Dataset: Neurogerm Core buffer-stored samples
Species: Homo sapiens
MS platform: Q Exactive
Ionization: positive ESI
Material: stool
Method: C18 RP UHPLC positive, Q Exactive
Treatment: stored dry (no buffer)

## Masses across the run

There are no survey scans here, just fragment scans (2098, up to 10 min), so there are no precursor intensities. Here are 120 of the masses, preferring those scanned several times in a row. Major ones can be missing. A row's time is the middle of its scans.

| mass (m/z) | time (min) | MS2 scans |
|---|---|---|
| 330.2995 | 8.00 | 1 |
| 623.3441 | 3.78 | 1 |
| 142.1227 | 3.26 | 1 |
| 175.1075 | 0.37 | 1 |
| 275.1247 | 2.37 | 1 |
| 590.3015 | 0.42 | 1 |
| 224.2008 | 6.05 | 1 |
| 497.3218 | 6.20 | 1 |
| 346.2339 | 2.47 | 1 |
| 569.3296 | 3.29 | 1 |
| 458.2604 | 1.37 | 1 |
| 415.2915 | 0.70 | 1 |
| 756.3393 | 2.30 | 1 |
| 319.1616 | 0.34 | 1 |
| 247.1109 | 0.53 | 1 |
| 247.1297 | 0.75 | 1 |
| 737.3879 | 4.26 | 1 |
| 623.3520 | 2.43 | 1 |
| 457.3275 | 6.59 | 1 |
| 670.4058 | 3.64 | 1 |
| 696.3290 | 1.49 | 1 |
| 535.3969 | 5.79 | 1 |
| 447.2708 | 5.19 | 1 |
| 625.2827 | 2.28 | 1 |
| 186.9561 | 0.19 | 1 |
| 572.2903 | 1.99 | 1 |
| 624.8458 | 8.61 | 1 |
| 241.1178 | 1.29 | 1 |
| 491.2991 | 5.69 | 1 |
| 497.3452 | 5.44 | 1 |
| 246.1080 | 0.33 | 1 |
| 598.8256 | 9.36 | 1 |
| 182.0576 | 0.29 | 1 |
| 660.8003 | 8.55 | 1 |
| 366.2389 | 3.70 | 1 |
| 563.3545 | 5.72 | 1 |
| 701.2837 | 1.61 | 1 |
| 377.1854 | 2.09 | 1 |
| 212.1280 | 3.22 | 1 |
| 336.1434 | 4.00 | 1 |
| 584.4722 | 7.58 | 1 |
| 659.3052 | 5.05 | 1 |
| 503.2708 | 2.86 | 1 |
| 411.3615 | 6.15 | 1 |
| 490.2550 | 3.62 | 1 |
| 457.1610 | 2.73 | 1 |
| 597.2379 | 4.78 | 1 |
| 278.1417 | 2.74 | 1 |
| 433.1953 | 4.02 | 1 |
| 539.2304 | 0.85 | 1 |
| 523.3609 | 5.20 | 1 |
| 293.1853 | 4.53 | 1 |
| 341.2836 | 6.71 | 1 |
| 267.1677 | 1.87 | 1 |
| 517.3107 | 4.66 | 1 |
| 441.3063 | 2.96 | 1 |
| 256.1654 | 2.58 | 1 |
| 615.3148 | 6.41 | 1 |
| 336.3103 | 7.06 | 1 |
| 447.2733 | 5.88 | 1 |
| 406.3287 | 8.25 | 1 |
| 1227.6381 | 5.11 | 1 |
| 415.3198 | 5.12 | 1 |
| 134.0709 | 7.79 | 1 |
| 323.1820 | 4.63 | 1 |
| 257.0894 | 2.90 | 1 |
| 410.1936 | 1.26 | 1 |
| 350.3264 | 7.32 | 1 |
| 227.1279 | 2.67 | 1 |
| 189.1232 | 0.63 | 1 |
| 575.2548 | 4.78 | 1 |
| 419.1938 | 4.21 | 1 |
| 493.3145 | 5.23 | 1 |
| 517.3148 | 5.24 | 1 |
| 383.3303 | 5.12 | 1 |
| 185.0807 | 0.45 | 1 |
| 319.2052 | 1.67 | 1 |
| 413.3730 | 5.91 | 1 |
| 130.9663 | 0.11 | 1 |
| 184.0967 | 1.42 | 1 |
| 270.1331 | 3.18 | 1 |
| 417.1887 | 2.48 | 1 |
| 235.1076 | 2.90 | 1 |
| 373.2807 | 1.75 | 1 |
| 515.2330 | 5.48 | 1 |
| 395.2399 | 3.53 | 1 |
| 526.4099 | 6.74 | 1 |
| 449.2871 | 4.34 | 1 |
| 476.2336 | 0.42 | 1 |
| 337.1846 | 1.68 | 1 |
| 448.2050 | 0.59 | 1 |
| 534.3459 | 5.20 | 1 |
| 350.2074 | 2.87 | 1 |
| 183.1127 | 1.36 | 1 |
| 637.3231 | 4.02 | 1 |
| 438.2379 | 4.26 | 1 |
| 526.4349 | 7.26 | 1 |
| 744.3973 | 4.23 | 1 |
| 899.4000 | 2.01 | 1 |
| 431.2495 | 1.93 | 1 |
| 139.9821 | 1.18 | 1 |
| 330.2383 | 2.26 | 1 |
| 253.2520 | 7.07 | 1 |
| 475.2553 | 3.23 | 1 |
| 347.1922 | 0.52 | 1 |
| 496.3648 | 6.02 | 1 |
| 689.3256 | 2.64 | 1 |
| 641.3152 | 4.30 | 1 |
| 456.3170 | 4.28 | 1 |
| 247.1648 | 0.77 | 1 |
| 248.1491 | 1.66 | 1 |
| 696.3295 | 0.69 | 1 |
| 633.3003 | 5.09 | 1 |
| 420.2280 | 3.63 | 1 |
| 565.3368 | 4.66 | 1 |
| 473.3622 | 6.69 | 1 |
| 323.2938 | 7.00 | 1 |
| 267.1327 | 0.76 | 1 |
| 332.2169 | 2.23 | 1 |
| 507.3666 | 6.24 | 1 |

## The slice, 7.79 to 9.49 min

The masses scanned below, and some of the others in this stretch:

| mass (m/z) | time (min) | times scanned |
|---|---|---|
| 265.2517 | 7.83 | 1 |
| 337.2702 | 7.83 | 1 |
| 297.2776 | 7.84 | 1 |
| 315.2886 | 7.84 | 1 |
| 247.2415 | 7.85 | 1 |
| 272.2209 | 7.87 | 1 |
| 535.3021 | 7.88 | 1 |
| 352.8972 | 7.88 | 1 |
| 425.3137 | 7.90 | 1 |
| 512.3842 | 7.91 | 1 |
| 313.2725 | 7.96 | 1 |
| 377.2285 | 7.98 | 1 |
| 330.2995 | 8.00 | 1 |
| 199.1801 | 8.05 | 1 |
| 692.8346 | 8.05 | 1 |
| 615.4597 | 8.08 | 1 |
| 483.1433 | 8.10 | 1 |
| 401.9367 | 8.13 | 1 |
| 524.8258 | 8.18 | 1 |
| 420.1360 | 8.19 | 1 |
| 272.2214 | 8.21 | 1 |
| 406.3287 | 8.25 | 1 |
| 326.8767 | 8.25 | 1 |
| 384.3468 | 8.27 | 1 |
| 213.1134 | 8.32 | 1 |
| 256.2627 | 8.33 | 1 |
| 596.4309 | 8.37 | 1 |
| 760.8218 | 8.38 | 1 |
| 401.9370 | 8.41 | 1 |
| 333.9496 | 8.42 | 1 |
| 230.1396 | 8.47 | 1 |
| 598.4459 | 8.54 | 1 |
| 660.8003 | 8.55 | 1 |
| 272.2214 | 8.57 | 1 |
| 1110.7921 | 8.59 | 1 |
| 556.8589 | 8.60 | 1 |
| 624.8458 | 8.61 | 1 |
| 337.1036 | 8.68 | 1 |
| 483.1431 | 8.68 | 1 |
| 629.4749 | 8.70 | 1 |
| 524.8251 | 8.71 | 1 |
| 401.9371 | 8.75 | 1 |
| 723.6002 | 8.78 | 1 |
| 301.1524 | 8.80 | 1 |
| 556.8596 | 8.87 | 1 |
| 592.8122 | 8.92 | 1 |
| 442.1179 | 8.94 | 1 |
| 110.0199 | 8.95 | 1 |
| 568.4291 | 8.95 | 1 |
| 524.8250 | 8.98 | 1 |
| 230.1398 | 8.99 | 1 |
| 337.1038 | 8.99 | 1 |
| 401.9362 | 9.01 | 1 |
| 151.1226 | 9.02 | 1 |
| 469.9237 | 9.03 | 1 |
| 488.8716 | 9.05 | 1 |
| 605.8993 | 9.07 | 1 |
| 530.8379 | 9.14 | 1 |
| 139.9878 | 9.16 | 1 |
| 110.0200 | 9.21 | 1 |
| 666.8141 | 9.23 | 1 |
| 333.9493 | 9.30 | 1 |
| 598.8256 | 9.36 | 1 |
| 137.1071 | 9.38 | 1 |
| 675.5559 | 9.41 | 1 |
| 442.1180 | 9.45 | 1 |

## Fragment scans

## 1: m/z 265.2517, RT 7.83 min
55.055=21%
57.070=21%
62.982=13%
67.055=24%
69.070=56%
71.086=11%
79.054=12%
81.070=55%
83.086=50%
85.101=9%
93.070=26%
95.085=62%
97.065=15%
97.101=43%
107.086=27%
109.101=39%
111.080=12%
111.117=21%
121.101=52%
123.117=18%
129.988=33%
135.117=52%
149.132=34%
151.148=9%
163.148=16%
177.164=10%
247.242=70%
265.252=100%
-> Composition C18H33O+; not identified further.
Assigned peaks: 265.252 = precursor | 247.242 = C18H31+ | 177.164 = C13H21+ | 163.148 = C12H19+ | 151.148 = C11H19+ | 149.132 = C11H17+ | 135.117 = C10H15+ | 123.117 = C9H15+ | 121.101 = C9H13+ | 111.117 = C8H15+ | 111.080 = C7H11O+ | 109.101 = C8H13+ | 107.086 = C8H11+ | 97.101 = C7H13+ | 97.065 = C6H9O+ | 95.085 = C7H11+ | 93.070 = C7H9+ | 85.101 = C6H13+ | 83.086 = C6H11+ | 81.070 = C6H9+ | 79.054 = C6H7+ | 71.086 = C5H11+ | 69.070 = C5H9+ | 67.055 = C5H7+ | 57.070 = C4H9+ | 55.055 = C4H7+

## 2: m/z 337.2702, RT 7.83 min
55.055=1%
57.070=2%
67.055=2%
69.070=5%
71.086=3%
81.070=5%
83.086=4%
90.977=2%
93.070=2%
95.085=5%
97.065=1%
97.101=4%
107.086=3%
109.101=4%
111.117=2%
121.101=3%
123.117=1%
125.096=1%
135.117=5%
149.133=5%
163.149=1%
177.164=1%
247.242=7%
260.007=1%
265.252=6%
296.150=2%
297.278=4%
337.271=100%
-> C19H38NaO3+; most likely C19H38O3 as [M+Na]+. No structure assigned. Another ion of the same compound would help confirm this.
Assigned peaks: 337.271 = precursor | 297.278 = C19H37O2+ | 265.252 = C18H33O+ | 247.242 = C18H31+ | 177.164 = C13H21+ | 163.149 = C12H19+ | 149.133 = C11H17+ | 135.117 = C10H15+ | 125.096 = C8H13O+ | 123.117 = C9H15+ | 121.101 = C9H13+ | 111.117 = C8H15+ | 109.101 = C8H13+ | 107.086 = C8H11+ | 97.101 = C7H13+ | 97.065 = C6H9O+ | 95.085 = C7H11+ | 93.070 = C7H9+ | 83.086 = C6H11+ | 81.070 = C6H9+ | 71.086 = C5H11+ | 69.070 = C5H9+ | 67.055 = C5H7+ | 57.070 = C4H9+ | 55.055 = C4H7+

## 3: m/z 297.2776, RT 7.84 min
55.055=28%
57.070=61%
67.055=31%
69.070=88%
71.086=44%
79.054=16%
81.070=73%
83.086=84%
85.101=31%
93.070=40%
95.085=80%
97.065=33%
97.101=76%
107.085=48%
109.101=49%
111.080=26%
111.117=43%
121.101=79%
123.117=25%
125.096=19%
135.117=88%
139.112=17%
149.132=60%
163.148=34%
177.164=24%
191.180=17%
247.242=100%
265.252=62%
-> Elutes with scan 2, and the two masses fit one molecule, C19H38O3, as [M+Na]+ there and [M+H-H2O]+ here. That would make the ion C19H37O2+.
Assigned peaks: 265.252 = C18H33O+ | 247.242 = C18H31+ | 163.148 = C12H19+ | 149.132 = C11H17+ | 139.112 = C9H15O+ | 135.117 = C10H15+ | 125.096 = C8H13O+ | 123.117 = C9H15+ | 121.101 = C9H13+ | 111.117 = C8H15+ | 111.080 = C7H11O+ | 109.101 = C8H13+ | 107.085 = C8H11+ | 97.101 = C7H13+ | 97.065 = C6H9O+ | 95.085 = C7H11+ | 93.070 = C7H9+ | 85.101 = C6H13+ | 83.086 = C6H11+ | 81.070 = C6H9+ | 79.054 = C6H7+ | 71.086 = C5H11+ | 69.070 = C5H9+ | 67.055 = C5H7+ | 57.070 = C4H9+ | 55.055 = C4H7+

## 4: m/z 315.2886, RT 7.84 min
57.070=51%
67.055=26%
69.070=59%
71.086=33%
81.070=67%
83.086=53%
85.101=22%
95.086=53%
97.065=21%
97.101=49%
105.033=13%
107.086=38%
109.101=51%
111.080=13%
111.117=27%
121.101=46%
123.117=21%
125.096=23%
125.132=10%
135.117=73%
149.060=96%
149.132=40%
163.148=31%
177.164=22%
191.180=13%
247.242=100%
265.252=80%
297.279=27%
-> Elutes with scan 2, and the two masses fit one molecule, C19H38O3, as [M+Na]+ there and [M+H]+ here. The ion is then C19H39O3+.
Assigned peaks: 297.279 = C19H37O2+ | 265.252 = C18H33O+ | 247.242 = C18H31+ | 163.148 = C12H19+ | 149.132 = C11H17+ | 135.117 = C10H15+ | 125.132 = C9H17+ | 125.096 = C8H13O+ | 123.117 = C9H15+ | 121.101 = C9H13+ | 111.117 = C8H15+ | 111.080 = C7H11O+ | 109.101 = C8H13+ | 107.086 = C8H11+ | 97.101 = C7H13+ | 97.065 = C6H9O+ | 95.086 = C7H11+ | 85.101 = C6H13+ | 83.086 = C6H11+ | 81.070 = C6H9+ | 71.086 = C5H11+ | 69.070 = C5H9+ | 67.055 = C5H7+ | 57.070 = C4H9+
Ranked candidates for C19H38O3 [M+H]+: methyl 8-hydroxyoctadecanoate, CCCCCCCCCCC(O)CCCCCCC(=O)OC 6% | methyl (9R)-9-hydroxyoctadecanoate, CCCCCCCCCC(O)CCCCCCCC(=O)OC 4% | methyl 13-hydroxyoctadecanoate, CCCCCC(O)CCCCCCCCCCCC(=O)OC 3% | Octadecanoic acid, 7-hydroxy-, methyl ester, CCCCCCCCCCCC(O)CCCCCC(=O)OC 3% | something else 84%

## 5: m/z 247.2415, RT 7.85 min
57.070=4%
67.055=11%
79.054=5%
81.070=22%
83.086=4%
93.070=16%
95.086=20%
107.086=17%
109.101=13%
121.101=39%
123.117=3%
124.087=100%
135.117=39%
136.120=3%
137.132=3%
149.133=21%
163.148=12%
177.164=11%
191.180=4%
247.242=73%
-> Composition C18H31+; not identified further.
Assigned peaks: 247.242 = precursor | 191.180 = C14H23+ | 177.164 = C13H21+ | 163.148 = C12H19+ | 149.133 = C11H17+ | 135.117 = C10H15+ | 121.101 = C9H13+ | 109.101 = C8H13+ | 107.086 = C8H11+ | 95.086 = C7H11+ | 93.070 = C7H9+ | 81.070 = C6H9+ | 79.054 = C6H7+ | 67.055 = C5H7+ | 57.070 = C4H9+
Ranked candidates: octadeca-7,9,12-trien-6-ol, CCCCCC=CCC=CC=CC(O)CCCCC as [M+H-H2O]+ 16% | octadeca-9,12,15-trien-8-ol, CCC=CCC=CCC=CC(O)CCCCCCC as [M+H-H2O]+ 8% | octadeca-3,6,9,12-tetraene, CCC=CCC=CCC=CCC=CCCCCC as [M+H]+ 6% | something else 70%

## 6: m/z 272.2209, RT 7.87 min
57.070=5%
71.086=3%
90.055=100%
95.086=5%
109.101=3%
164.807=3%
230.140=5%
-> C15H30NO3+; most likely C15H29NO3 as [M+H]+. No structure assigned. Class: Carboxylic acids and derivatives.
Assigned peaks: 95.086 = C7H11+ | 90.055 = C3H8NO2+ | 57.070 = C4H9+
Ranked candidates for C15H29NO3 [M+H]+: 2-(dodecanoylamino)propanoic acid, CCCCCCCCCCCC(=O)NC(C)C(=O)O 7% | N-Dodecanoyl-N-methylglycine, CCCCCCCCCCCC(=O)N(C)CC(=O)O 6% | something else 87%

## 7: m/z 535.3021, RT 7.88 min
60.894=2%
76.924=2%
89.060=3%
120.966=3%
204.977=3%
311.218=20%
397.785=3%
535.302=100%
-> Ion formula probably C31H44NaO6+. Another ion of the same compound would help confirm this.
Assigned peaks: 535.302 = precursor | 311.218 = C16H32NaO4+

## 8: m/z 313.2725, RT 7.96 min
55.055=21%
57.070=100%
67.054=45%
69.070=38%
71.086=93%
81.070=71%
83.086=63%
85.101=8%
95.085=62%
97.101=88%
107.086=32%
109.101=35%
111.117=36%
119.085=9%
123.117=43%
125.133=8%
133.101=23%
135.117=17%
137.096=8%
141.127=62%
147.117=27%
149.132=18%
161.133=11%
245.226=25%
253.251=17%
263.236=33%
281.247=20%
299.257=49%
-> Composition C19H37O3+; not identified further. Class: Fatty Acyls.
Assigned peaks: 299.257 = C18H35O3+ | 281.247 = C18H33O2+ | 263.236 = C18H31O+ | 253.251 = C17H33O+ | 245.226 = C18H29+ | 161.133 = C12H17+ | 149.132 = C11H17+ | 147.117 = C11H15+ | 141.127 = C9H17O+ | 137.096 = C9H13O+ | 135.117 = C10H15+ | 133.101 = C10H13+ | 125.133 = C9H17+ | 123.117 = C9H15+ | 119.085 = C9H11+ | 111.117 = C8H15+ | 109.101 = C8H13+ | 107.086 = C8H11+ | 97.101 = C7H13+ | 95.085 = C7H11+ | 85.101 = C6H13+ | 83.086 = C6H11+ | 81.070 = C6H9+ | 71.086 = C5H11+ | 69.070 = C5H9+ | 67.054 = C5H7+ | 57.070 = C4H9+ | 55.055 = C4H7+

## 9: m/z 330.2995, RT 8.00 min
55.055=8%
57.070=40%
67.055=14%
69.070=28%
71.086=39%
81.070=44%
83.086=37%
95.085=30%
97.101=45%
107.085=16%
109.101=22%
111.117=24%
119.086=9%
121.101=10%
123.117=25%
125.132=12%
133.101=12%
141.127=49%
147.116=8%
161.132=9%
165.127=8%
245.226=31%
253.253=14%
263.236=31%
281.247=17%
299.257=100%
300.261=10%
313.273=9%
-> Composition C19H40NO3+; not identified further.
Assigned peaks: 313.273 = C19H37O3+ | 299.257 = C18H35O3+ | 281.247 = C18H33O2+ | 263.236 = C18H31O+ | 253.253 = C17H33O+ | 245.226 = C18H29+ | 165.127 = C11H17O+ | 161.132 = C12H17+ | 147.116 = C11H15+ | 141.127 = C9H17O+ | 133.101 = C10H13+ | 125.132 = C9H17+ | 123.117 = C9H15+ | 121.101 = C9H13+ | 119.086 = C9H11+ | 111.117 = C8H15+ | 109.101 = C8H13+ | 107.085 = C8H11+ | 97.101 = C7H13+ | 95.085 = C7H11+ | 83.086 = C6H11+ | 81.070 = C6H9+ | 71.086 = C5H11+ | 69.070 = C5H9+ | 67.055 = C5H7+ | 57.070 = C4H9+ | 55.055 = C4H7+

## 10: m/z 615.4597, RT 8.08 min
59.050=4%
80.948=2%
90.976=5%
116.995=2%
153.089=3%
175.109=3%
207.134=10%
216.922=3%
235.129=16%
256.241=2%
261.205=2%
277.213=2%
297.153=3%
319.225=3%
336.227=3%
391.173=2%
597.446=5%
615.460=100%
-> Ion formula probably C36H64NaO6+.
Assigned peaks: 615.460 = precursor | 597.446 = C36H62NaO5+ | 277.213 = C16H30NaO2+ | 261.205 = C14H29O4+ | 235.129 = C12H20NaO3+ | 207.134 = C11H20NaO2+ | 175.109 = C10H16NaO+ | 153.089 = C7H14NaO2+ | 59.050 = C3H7O+

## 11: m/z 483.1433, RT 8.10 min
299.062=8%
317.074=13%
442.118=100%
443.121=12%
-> Composition C22H22F2N4NaO5+; not identified further. Another ion of the same compound would help confirm this.

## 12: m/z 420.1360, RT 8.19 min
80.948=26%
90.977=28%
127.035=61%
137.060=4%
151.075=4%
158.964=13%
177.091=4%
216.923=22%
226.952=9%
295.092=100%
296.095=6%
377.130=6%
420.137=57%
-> Dolutegravir, CC1CCOC2Cn3cc(C(=O)NCc4ccc(F)cc4F)c(=O)c(O)c3C(=O)N12 or a close isomer (C20H19F2N3O5, [M+H]+).
Assigned peaks: 420.137 = precursor | 377.130 = C19H19F2N2O4+ | 295.092 = C19H13F2O+
Ranked candidates for C20H19F2N3O5 [M+H]+: Dolutegravir, CC1CCOC2Cn3cc(C(=O)NCc4ccc(F)cc4F)c(=O)c(O)c3C(=O)N12 43% | COc1c2n(cc(C(=O)NCc3ccc(F)cc3F)c1=O)CC1OCC(C)N1C2=O 4% | something else 53%

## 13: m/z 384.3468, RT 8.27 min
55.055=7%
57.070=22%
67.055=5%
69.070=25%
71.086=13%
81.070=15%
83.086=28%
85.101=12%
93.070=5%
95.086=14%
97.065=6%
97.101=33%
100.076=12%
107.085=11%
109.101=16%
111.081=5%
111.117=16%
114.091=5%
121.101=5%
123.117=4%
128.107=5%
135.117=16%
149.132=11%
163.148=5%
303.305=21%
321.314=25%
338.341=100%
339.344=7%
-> C23H46NO3+; most likely C23H45NO3 as [M+H]+. No structure assigned.
Assigned peaks: 338.341 = C22H44NO+ | 321.314 = C22H41O+ | 303.305 = C22H39+ | 163.148 = C12H19+ | 149.132 = C11H17+ | 135.117 = C10H15+ | 128.107 = C7H14NO+ | 123.117 = C9H15+ | 121.101 = C9H13+ | 114.091 = C6H12NO+ | 111.117 = C8H15+ | 111.081 = C7H11O+ | 109.101 = C8H13+ | 107.085 = C8H11+ | 100.076 = C5H10NO+ | 97.101 = C7H13+ | 97.065 = C6H9O+ | 95.086 = C7H11+ | 93.070 = C7H9+ | 85.101 = C6H13+ | 83.086 = C6H11+ | 81.070 = C6H9+ | 71.086 = C5H11+ | 69.070 = C5H9+ | 67.055 = C5H7+ | 57.070 = C4H9+ | 55.055 = C4H7+
Ranked candidates for C23H45NO3 [M+H]+: 23-amino-23-oxotricosanoic acid, NC(=O)CCCCCCCCCCCCCCCCCCCCCC(=O)O 14% | something else 86%

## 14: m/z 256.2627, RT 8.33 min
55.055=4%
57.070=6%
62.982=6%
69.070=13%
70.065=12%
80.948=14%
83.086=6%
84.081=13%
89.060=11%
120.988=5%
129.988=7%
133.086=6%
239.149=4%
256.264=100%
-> Ion formula probably C16H34NO+. This scan alone may not settle the call.
Assigned peaks: 256.264 = precursor | 84.081 = C5H10N+ | 83.086 = C6H11+ | 70.065 = C4H8N+ | 69.070 = C5H9+ | 57.070 = C4H9+ | 55.055 = C4H7+

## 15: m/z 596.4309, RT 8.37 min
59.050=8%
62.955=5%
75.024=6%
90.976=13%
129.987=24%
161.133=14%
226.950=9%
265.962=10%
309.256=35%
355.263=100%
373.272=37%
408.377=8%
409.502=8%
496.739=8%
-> By mass alone: 161.133 C12H17+, 59.050 C3H7O+.

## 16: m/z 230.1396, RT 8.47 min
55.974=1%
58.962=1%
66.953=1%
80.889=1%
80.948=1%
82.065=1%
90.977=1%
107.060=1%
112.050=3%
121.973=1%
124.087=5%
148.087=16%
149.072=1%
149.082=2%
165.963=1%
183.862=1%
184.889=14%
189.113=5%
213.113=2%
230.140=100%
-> Composition C12H16N5+; not identified further.
Assigned peaks: 230.140 = precursor | 213.113 = C12H13N4+ | 189.113 = C10H13N4+ | 149.082 = C7H9N4+ | 148.087 = C8H10N3+ | 124.087 = C6H10N3+ | 107.060 = C6H7N2+ | 82.065 = C5H8N+

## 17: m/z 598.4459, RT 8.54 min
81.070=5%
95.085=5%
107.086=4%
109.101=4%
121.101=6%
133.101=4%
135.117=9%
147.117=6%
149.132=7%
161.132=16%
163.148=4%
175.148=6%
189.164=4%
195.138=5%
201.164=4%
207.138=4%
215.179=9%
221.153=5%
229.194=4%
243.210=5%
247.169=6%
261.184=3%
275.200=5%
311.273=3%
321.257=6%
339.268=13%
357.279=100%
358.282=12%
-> C37H60NO5+; most likely C37H56O5 as [M+NH4]+. No structure assigned.
Assigned peaks: 357.279 = C24H37O2+ | 339.268 = C24H35O+ | 321.257 = C24H33+ | 275.200 = C18H27O2+ | 247.169 = C16H23O2+ | 243.210 = C18H27+ | 229.194 = C17H25+ | 221.153 = C14H21O2+ | 215.179 = C16H23+ | 207.138 = C13H19O2+ | 201.164 = C15H21+ | 195.138 = C12H19O2+ | 175.148 = C13H19+ | 163.148 = C12H19+ | 161.132 = C12H17+ | 149.132 = C11H17+ | 147.117 = C11H15+ | 135.117 = C10H15+ | 121.101 = C9H13+ | 95.085 = C7H11+ | 81.070 = C6H9+

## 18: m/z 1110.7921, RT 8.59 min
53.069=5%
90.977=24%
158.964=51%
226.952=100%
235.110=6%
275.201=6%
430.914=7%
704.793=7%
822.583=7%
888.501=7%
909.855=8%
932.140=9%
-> Likely salt cluster ion.

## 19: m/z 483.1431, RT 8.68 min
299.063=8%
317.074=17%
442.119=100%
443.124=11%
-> Ion formula probably C22H22F2N4NaO5+. Another ion of the same compound would help confirm this.

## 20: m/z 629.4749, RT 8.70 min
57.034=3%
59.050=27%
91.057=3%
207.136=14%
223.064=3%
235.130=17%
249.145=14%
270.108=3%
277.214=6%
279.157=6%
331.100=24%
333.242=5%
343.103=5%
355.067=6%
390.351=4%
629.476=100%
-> By mass alone: 59.050 C3H7O+, 57.034 C3H5O+.

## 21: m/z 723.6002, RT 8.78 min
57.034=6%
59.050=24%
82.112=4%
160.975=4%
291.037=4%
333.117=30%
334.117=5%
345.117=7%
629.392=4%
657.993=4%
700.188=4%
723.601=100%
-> By mass alone: 59.050 C3H7O+, 57.034 C3H5O+.

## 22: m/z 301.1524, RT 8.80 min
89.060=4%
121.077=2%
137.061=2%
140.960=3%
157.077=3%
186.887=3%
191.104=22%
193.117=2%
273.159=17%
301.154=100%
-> C15H22N2NaO3+; most likely C15H22N2O3 as [M+Na]+. No structure assigned.
Assigned peaks: 301.154 = precursor | 273.159 = C14H22N2NaO2+ | 191.104 = C10H16NaO2+ | 157.077 = C10H9N2+

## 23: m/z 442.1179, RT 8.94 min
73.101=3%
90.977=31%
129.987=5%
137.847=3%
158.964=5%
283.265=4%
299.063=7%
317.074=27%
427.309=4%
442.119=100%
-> Likely Dolutegravir, CC1CCOC2Cn3cc(C(=O)NCc4ccc(F)cc4F)c(=O)c(O)c3C(=O)N12 (C20H19F2N3O5, [M+Na]+).

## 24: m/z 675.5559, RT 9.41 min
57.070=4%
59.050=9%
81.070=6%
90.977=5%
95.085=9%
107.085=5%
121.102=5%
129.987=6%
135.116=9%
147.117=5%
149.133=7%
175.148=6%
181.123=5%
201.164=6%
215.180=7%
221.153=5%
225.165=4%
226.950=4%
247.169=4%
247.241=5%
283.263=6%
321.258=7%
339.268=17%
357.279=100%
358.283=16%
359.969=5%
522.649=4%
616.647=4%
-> C42H75O6+; most likely C42H74O6 as [M+H]+. No structure assigned.
Assigned peaks: 357.279 = C24H37O2+ | 339.268 = C24H35O+ | 321.258 = C24H33+ | 283.263 = C18H35O2+ | 247.241 = C18H31+ | 247.169 = C16H23O2+ | 225.165 = C17H21+ | 221.153 = C14H21O2+ | 215.180 = C16H23+ | 201.164 = C15H21+ | 181.123 = C11H17O2+ | 175.148 = C13H19+ | 149.133 = C11H17+ | 147.117 = C11H15+ | 135.116 = C10H15+ | 121.102 = C9H13+ | 107.085 = C8H11+ | 95.085 = C7H11+ | 81.070 = C6H9+ | 59.050 = C3H7O+
Ranked candidates for C42H74O6 [M+H]+: CCCCCCC(O)CCCCCCCCCCC(=O)OC1CCC2(C)C(CCC3C2CC(O)C2(C)C(C(C)CCC(=O)O)CCC32)C1 (in silico) 8% | CCCCCCC(O)CCCCCCCCCCC(=O)OC1CCC2(C)C(C1)CC(O)C1C2CCC2(C)C(C(C)CCC(=O)O)CCC12 (in silico) 6% | something else 86%

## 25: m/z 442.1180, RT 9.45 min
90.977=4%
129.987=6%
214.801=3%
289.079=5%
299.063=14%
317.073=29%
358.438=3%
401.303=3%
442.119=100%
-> Tentatively Dolutegravir, CC1CCOC2Cn3cc(C(=O)NCc4ccc(F)cc4F)c(=O)c(O)c3C(=O)N12 (C20H19F2N3O5, [M+Na]+). Class: Pyridines and derivatives.
Ranked candidates for C20H19F2N3O5 [M+Na]+: Dolutegravir, CC1CCOC2Cn3cc(C(=O)NCc4ccc(F)cc4F)c(=O)c(O)c3C(=O)N12 62% | CC1CCOC2Cn3cc(C(=O)NCc4c(F)cccc4F)c(=O)c(O)c3C(=O)N12 5% | COc1c2n(cc(C(=O)NCc3ccc(F)cc3F)c1=O)CC1OCC(C)N1C2=O 5% | something else 28%

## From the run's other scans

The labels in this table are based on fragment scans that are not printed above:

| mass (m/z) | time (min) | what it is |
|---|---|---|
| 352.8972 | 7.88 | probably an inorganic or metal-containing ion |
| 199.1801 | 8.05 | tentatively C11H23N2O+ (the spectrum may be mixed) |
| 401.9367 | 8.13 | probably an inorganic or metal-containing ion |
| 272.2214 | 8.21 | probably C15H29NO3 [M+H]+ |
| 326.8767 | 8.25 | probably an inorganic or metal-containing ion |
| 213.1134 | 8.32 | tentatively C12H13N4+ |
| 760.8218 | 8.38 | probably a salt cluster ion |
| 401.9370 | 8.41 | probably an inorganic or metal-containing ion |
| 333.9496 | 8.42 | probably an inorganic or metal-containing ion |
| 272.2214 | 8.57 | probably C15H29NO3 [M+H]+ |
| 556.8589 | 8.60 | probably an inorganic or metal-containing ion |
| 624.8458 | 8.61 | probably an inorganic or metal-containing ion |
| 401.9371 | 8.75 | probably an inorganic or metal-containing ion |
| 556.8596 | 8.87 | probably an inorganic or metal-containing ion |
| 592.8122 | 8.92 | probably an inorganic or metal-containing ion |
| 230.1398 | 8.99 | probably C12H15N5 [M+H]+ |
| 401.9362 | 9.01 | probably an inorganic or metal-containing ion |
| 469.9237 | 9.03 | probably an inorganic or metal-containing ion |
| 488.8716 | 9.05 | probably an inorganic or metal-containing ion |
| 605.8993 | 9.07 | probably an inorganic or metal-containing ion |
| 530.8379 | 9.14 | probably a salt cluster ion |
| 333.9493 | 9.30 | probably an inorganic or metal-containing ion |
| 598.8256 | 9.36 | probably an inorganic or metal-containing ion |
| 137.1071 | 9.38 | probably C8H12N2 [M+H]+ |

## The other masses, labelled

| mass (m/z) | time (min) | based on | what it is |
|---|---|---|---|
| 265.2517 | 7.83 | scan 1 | C18H33O+ |
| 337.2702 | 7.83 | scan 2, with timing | probably [M+Na]+ of the molecule that gives 315.2886 (C19H38O3) |
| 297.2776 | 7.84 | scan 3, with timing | probably [M+H-H2O]+ of the molecule that gives 315.2886 (C19H38O3) |
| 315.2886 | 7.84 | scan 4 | probably C19H38O3 [M+H]+ |
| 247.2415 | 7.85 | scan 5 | C18H31+ |
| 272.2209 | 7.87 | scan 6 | probably C15H29NO3 [M+H]+ |
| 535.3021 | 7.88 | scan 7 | tentatively C31H44NaO6+ |
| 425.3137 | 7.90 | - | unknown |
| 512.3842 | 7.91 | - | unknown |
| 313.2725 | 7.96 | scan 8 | C19H37O3+ |
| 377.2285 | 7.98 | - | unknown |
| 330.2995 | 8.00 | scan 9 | C19H40NO3+ |
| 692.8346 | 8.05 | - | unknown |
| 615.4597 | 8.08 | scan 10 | tentatively C36H64NaO6+ |
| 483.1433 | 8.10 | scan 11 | probably C22H22F2N4NaO5+ |
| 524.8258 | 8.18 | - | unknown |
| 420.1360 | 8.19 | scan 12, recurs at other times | Dolutegravir or an isomer, C20H19F2N3O5 [M+H]+ (perhaps background, or a peak's tail) |
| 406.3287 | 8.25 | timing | probably [M+Na]+ of the molecule that gives 384.3468 (C23H45NO3) |
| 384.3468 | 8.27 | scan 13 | probably C23H45NO3 [M+H]+ |
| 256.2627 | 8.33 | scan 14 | tentatively C16H34NO+ |
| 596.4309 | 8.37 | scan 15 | unknown |
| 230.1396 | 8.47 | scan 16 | C12H16N5+ |
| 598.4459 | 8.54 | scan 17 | probably C37H56O5 [M+NH4]+ |
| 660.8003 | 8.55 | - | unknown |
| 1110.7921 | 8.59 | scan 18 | probably a salt cluster ion |
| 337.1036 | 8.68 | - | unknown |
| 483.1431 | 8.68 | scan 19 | tentatively C22H22F2N4NaO5+ |
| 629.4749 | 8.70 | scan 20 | unknown |
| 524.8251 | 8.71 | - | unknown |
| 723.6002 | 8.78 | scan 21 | unknown |
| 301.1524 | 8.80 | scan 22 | probably C15H22N2O3 [M+Na]+ |
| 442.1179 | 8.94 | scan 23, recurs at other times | likely Dolutegravir, C20H19F2N3O5 [M+Na]+ (perhaps background, or a peak's tail) |
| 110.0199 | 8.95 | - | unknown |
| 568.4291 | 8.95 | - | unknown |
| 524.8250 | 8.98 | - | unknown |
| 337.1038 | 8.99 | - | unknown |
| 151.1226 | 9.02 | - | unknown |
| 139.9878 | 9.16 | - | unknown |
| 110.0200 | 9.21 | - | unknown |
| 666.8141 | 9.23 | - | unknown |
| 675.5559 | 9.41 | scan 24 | probably C42H74O6 [M+H]+ |
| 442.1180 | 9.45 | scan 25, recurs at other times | tentatively Dolutegravir, C20H19F2N3O5 [M+Na]+ (perhaps background, or a peak's tail) |

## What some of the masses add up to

- At 7.84 min, 3 masses probably come from one molecule, C19H38O3: 315.2886 [M+H]+, 337.2702 [M+Na]+ and 297.2776 [M+H-H2O]+.
- At 8.27 min, 2 masses probably come from one molecule, C23H45NO3: 384.3468 [M+H]+ and 406.3287 [M+Na]+.